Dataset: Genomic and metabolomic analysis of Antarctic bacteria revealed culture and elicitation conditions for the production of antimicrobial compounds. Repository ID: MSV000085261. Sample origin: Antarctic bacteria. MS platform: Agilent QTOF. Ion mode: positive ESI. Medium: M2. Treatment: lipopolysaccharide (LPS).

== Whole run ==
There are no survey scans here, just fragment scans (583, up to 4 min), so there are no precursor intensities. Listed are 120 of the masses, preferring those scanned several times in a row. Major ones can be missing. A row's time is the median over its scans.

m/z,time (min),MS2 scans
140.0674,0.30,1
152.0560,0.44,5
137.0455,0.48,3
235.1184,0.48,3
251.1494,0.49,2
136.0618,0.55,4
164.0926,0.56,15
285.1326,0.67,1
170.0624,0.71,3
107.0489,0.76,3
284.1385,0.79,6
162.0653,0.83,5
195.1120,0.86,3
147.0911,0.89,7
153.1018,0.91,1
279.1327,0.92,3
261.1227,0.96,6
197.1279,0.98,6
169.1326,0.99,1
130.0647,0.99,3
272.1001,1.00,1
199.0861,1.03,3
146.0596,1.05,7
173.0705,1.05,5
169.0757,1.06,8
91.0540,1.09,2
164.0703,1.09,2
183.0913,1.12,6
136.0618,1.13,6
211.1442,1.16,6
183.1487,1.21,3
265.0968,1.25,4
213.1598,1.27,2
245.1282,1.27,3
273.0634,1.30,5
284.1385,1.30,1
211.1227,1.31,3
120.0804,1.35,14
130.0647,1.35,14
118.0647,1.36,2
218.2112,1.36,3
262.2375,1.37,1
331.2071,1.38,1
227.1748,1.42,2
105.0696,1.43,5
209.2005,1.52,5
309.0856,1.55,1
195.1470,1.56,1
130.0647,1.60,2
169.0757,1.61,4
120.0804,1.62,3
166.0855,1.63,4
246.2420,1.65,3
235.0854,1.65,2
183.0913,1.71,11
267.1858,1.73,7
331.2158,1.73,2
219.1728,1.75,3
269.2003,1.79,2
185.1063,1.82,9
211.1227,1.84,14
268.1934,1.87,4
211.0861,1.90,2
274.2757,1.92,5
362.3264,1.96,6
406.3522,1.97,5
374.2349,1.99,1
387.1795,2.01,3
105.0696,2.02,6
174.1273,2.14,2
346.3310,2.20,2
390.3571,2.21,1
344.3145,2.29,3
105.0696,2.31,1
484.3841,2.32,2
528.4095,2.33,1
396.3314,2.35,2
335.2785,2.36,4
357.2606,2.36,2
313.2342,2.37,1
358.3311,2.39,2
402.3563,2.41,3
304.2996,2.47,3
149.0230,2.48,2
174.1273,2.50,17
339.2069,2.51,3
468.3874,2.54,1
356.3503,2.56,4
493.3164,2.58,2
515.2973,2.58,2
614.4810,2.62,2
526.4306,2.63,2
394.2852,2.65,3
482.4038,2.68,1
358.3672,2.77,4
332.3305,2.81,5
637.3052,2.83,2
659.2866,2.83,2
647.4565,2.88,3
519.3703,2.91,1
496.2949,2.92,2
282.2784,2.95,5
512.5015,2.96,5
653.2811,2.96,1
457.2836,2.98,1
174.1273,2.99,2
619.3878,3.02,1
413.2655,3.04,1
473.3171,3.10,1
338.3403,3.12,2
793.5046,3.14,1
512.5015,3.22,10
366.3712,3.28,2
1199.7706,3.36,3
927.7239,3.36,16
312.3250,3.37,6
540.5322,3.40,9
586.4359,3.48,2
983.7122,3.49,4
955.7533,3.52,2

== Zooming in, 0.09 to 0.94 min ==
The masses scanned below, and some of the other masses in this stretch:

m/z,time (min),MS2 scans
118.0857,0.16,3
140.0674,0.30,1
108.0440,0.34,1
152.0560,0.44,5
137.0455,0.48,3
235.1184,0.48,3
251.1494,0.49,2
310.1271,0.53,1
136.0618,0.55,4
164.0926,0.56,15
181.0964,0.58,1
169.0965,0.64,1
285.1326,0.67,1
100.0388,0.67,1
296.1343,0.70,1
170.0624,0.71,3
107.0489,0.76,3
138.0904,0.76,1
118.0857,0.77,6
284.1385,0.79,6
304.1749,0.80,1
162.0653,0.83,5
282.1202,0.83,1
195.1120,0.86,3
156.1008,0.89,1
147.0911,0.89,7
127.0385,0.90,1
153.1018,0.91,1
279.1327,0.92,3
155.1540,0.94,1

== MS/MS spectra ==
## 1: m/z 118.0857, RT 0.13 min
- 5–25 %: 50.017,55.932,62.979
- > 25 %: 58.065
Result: Composition C5H12NO2+; not identified further.
Fragment ions: m/z 58.065 C3H8N+ (loss of C2H4O2)

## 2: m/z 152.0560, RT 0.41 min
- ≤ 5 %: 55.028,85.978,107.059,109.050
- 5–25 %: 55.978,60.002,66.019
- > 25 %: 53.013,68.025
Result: Composition C5H6N5O+; not identified further.
Fragment ions: m/z 53.013 C2HN2+ (loss of C3H5N3O) | m/z 55.028 C2H3N2+ (loss of C3H3N3O)

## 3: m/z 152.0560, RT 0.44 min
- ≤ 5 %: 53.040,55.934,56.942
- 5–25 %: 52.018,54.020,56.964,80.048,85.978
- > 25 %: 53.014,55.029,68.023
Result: Composition C5H6N5O+; not identified further.
Fragment ions: m/z 52.018 C3H2N+ | m/z 53.014 C2HN2+ (loss of C3H5N3O) | m/z 55.029 C2H3N2+ (loss of C3H3N3O)

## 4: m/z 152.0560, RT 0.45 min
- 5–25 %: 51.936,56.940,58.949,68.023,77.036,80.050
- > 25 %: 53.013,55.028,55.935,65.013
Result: Composition C5H6N5O+; not identified further. Likely class: Imidazopyrimidines.
Fragment ions: m/z 53.013 C2HN2+ (loss of C3H5N3O) | m/z 55.028 C2H3N2+ (loss of C3H3N3O) | m/z 65.013 C3HN2+ (loss of C2H5N3O)

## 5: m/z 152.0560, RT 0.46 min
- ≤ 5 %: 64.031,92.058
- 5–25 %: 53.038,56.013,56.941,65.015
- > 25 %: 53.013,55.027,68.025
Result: Composition C5H6N5O+; not identified further. Likely class: Imidazopyrimidines.
Fragment ions: m/z 53.013 C2HN2+ (loss of C3H5N3O) | m/z 55.027 C2H3N2+ (loss of C3H3N3O) | m/z 56.013 C2H2NO+ (loss of C3H4N4)

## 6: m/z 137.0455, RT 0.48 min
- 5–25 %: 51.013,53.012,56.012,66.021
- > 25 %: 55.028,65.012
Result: Ion C5H5N4O+, likely [M+H]+ of C5H4N4O; structure open.
Fragment ions: m/z 53.012 C2HN2+ (loss of C3H4N2O) | m/z 55.028 C2H3N2+ (loss of C3H2N2O) | m/z 56.012 C2H2NO+ (loss of C3H3N3) | m/z 65.012 C3HN2+ (loss of C2H4N2O)
Structure candidates for C5H4N4O [M+H]+, most likely first: Allopurinol, Oc1ncnc2n[nH]cc12 (0.30) | Hypoxanthine, Oc1ncnc2nc[nH]c12 (0.17) | 8H-purin-2-ol, Oc1ncc2c(n1)=NCN=2 (0.15) | (5-formyl-2H-imidazol-4-yl)cyanamide, N#CNC1=NCN=C1C=O (0.14) | something else (0.24)

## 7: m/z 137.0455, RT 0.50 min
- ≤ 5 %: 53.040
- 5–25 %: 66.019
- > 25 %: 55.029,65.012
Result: Ion C5H5N4O+, likely [M+H]+ of C5H4N4O; structure open.
Fragment ions: m/z 55.029 C2H3N2+ (loss of C3H2N2O) | m/z 65.012 C3HN2+ (loss of C2H4N2O)
Structure candidates for C5H4N4O [M+H]+, most likely first: 8H-purin-2-ol, Oc1ncc2c(n1)=NCN=2 (0.12) | Allopurinol, Oc1ncnc2n[nH]cc12 (0.12) | Hypoxanthine, Oc1ncnc2nc[nH]c12 (0.10) | something else (0.66)

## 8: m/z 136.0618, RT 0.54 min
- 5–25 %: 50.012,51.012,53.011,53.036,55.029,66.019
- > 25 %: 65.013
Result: Composition C5H6N5+; not identified further.
Fragment ions: m/z 55.029 C2H3N2+ (loss of C3H3N3) | m/z 65.013 C3HN2+ (loss of C2H5N3)

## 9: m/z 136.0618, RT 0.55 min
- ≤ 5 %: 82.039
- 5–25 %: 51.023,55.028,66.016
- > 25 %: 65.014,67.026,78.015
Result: Composition C5H6N5+; not identified further.
Fragment ions: m/z 55.028 C2H3N2+ (loss of C3H3N3) | m/z 65.014 C3HN2+ (loss of C2H5N3)

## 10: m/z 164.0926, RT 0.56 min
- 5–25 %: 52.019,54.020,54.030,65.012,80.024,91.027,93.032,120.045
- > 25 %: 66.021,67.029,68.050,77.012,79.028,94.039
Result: Ion C7H10N5+, likely [M+H]+ of C7H9N5; structure open.
Fragment ions: m/z 52.019 C3H2N+ | m/z 65.012 C3HN2+ (loss of C4H9N3) | m/z 67.029 C3H3N2+ (loss of C4H7N3) | m/z 68.050 C4H6N+ (loss of C3H4N4) | m/z 77.012 C4HN2+ (loss of C3H9N3) | m/z 79.028 C4H3N2+ (loss of C3H7N3) | m/z 80.024 C3H2N3+ (loss of C4H8N2) | m/z 94.039 C4H4N3+ (loss of C3H6N2)
Structure candidates for C7H9N5 [M+H]+, most likely first: 6-dimethylaminopurine, CN(C)c1ncnc2nc[nH]c12 (0.49) | N,N-dimethyl-7H-purin-2-amine, CN(C)c1ncc2[nH]cnc2n1 (0.04) | something else (0.47)

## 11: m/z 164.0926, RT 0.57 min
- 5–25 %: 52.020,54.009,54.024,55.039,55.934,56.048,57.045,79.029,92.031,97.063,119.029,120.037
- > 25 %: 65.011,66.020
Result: Ion C7H10N5+, likely [M+H]+ of C7H9N5; structure open.
Fragment ions: m/z 56.048 C3H6N+ | m/z 57.045 C2H5N2+ | m/z 79.029 C4H3N2+ (loss of C3H7N3)
Structure candidates, most likely first: 6-dimethylaminopurine, CN(C)c1ncnc2nc[nH]c12 as [M+H]+ (0.34) | 3,9-dimethyladenine, Cn1cnc2c(N)nc[n+](C)c21 as [M]+ (0.09) | 3-ethyl-[1,2,4]triazolo[4,3-b]pyridazin-8-amine, CCc1nnc2c(N)ccnn12 as [M+H]+ (0.03) | something else (0.54)

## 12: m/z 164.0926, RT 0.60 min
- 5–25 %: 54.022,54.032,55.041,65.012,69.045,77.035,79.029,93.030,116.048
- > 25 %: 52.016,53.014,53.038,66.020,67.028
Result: Ion C7H10N5+, likely [M+H]+ of C7H9N5; structure open.
Fragment ions: m/z 52.016 C3H2N+ | m/z 53.014 C2HN2+ | m/z 53.038 C4H5+ | m/z 54.032 C3H4N+ | m/z 65.012 C3HN2+ (loss of C4H9N3) | m/z 67.028 C3H3N2+ (loss of C4H7N3) | m/z 69.045 C3H5N2+ (loss of C4H5N3) | m/z 79.029 C4H3N2+ (loss of C3H7N3)
Structure candidates for C7H9N5 [M+H]+, most likely first: 6-dimethylaminopurine, CN(C)c1ncnc2nc[nH]c12 (0.44) | N,N-dimethylpurin-4-amine, CN(C)C12N=CN=CC1=NC=N2 (0.05) | something else (0.51)

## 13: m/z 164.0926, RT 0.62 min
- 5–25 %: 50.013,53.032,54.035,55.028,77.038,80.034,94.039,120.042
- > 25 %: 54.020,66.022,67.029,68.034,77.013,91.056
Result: Ion C7H10N5+, likely [M+H]+ of C7H9N5; structure open.
Fragment ions: m/z 54.035 C3H4N+ | m/z 55.028 C2H3N2+ | m/z 67.029 C3H3N2+ (loss of C4H7N3) | m/z 77.013 C4HN2+ (loss of C3H9N3) | m/z 94.039 C4H4N3+ (loss of C3H6N2)
Structure candidates for C7H9N5 [M+H]+, most likely first: 6-dimethylaminopurine, CN(C)c1ncnc2nc[nH]c12 (0.25) | something else (0.75)

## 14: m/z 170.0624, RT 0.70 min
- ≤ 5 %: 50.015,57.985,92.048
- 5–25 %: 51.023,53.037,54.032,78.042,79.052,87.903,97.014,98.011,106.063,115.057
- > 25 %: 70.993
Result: Composition C8H12NOS+; not identified further. A better scan would help confirm this.
Fragment ions: m/z 51.023 C4H3+ | m/z 53.037 C4H5+ | m/z 54.032 C3H4N+ | m/z 70.993 C3H3S+ (loss of C5H9NO) | m/z 115.057 C6H11S+ (loss of C2HNO)

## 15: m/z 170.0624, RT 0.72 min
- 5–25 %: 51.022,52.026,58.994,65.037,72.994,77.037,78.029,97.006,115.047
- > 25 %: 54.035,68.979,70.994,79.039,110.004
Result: Tentative composition C8H12NOS+.
Fragment ions: m/z 51.022 C4H3+ | m/z 58.994 C2H3S+ | m/z 65.037 C5H5+ | m/z 68.979 C3HS+ | m/z 70.994 C3H3S+ (loss of C5H9NO) | m/z 77.037 C6H5+ (loss of C2H7NOS) | m/z 110.004 C5H4NS+ (loss of C3H8O)
Structure candidates for C8H11NOS [M+H]+, most likely first: ristianol, OCCSCc1ccncc1 (0.21) | something else (0.79)

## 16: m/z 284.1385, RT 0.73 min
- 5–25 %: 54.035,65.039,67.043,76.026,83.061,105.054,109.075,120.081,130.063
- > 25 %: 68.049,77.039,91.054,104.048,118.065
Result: Ion C16H18N3O2+, likely [M+H]+ of C16H17N3O2; structure open.
Fragment ions: m/z 54.035 C3H4N+ | m/z 65.039 C5H5+ | m/z 68.049 C4H6N+ | m/z 77.039 C6H5+ | m/z 83.061 C4H7N2+ | m/z 91.054 C7H7+ | m/z 104.048 C7H6N+ | m/z 109.075 C6H9N2+ | m/z 118.065 C8H8N+ | m/z 120.081 C8H10N+

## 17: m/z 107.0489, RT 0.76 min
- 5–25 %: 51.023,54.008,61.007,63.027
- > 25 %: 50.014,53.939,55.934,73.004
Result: Tentative composition C7H7O+. Much of the strong signal is not assigned to this ion.

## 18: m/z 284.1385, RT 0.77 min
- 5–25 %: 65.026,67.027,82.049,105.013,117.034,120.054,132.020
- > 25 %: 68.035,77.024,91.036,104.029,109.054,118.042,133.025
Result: Ion C16H18N3O2+, likely [M+H]+ of C16H17N3O2; structure open. A better scan would help confirm this.
Fragment ions: m/z 117.034 C8H5O+ | m/z 120.054 C6H6N3+

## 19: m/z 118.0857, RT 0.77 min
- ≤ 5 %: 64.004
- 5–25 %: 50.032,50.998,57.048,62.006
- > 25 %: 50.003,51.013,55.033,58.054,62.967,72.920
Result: Tentative composition C5H12NO2+. Much of the strong signal is not assigned to this ion.

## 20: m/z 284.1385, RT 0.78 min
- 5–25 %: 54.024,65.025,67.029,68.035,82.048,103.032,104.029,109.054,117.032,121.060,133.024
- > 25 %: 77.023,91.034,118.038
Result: Composition C16H18N3O2+; not identified further. A better scan would help confirm this. Much of the strong signal is not assigned to this ion.

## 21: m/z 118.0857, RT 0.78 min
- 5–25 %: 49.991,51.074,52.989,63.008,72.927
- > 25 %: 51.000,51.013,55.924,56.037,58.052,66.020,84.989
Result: Tentative composition C5H12NO2+. Much of the strong signal is not assigned to this ion.

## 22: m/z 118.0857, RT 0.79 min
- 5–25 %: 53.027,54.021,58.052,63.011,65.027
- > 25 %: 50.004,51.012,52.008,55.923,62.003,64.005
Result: Tentative composition C5H12NO2+.

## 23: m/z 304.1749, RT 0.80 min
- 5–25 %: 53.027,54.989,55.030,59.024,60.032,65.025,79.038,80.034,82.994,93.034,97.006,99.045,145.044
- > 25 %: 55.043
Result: Small ions: 99.045 C5H7O2+, 79.038 C2H7O3+, 55.030 C2H3N2+. No confident formula. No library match.

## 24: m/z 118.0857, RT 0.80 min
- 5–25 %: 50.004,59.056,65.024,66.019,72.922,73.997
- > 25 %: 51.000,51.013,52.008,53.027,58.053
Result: Tentative composition C5H12NO2+. A better scan would help confirm this. Much of the strong signal is not assigned to this ion.

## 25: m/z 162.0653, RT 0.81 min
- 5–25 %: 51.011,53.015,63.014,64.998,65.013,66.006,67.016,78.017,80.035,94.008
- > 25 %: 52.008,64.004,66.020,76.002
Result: Tentative composition C8H8N3O+. A better scan would help confirm this. Much of the strong signal is not assigned to this ion.

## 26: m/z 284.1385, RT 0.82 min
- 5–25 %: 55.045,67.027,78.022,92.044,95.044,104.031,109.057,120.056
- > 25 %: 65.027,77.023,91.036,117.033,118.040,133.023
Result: Ion C16H18N3O2+, likely [M+H]+ of C16H17N3O2; structure open. A better scan would help confirm this.
Fragment ions: m/z 117.033 C8H5O+ | m/z 118.040 C6H4N3+ | m/z 120.056 C6H6N3+

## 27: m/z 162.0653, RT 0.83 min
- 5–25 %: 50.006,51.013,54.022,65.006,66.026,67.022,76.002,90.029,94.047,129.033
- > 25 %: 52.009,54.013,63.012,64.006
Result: Composition C8H8N3O+; not identified further. A better scan would help confirm this. Much of the strong signal is not assigned to this ion.

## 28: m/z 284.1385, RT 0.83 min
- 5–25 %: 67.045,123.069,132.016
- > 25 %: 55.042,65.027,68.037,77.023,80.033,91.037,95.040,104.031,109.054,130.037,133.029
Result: Ion C16H18N3O2+, likely [M+H]+ of C16H17N3O2; structure open. A better scan would help confirm this.
Fragment ions: m/z 133.029 C8H5O2+

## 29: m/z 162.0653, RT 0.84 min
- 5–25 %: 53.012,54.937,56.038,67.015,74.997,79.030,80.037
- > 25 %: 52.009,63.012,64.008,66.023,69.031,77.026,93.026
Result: Composition C8H8N3O+; not identified further. A better scan would help confirm this. Much of the strong signal is not assigned to this ion.

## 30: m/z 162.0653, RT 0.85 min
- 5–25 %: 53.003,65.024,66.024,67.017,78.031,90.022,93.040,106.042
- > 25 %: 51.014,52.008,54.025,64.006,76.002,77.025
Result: Tentative composition C8H8N3O+. A better scan would help confirm this. Much of the strong signal is not assigned to this ion.

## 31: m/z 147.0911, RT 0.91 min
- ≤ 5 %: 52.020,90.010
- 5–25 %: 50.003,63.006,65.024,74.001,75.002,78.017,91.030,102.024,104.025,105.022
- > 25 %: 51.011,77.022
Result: Composition C9H11N2+; not identified further. Another ion of the same compound would help confirm this.
Fragment ions: m/z 50.003 C3N+ (loss of C6H11N) | m/z 91.030 C5H3N2+ (loss of C4H8)

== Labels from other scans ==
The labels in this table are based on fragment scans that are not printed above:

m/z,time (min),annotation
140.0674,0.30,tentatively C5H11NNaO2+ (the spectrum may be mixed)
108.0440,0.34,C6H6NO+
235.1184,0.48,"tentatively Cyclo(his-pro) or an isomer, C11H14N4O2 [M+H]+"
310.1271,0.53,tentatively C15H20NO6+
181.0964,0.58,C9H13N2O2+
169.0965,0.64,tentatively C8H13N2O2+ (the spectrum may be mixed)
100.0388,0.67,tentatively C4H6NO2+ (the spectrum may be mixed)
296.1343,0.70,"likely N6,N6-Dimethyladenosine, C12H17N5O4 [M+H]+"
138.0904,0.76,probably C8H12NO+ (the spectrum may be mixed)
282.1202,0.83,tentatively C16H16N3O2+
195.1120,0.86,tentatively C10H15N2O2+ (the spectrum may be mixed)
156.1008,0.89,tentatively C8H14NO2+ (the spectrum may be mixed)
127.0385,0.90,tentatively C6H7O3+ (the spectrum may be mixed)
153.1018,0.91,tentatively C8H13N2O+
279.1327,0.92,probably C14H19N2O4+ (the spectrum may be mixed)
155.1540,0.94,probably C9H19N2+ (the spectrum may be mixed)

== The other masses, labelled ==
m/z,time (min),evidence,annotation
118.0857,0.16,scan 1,C5H12NO2+
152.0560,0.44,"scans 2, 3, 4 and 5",C5H6N5O+
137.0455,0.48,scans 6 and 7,probably C5H4N4O [M+H]+
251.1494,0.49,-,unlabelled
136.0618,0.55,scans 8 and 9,C5H6N5+
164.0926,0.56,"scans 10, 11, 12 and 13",probably C7H9N5 [M+H]+
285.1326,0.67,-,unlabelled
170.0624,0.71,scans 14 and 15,probably C8H12NOS+
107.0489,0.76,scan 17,tentatively C7H7O+ (the spectrum may be mixed)
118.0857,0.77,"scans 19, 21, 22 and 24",tentatively C5H12NO2+ (the spectrum may be mixed)
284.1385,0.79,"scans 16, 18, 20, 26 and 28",probably C16H17N3O2 [M+H]+
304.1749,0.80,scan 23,unlabelled
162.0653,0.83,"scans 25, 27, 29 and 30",tentatively C8H8N3O+ (the spectrum may be mixed)
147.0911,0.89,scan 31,probably C9H11N2+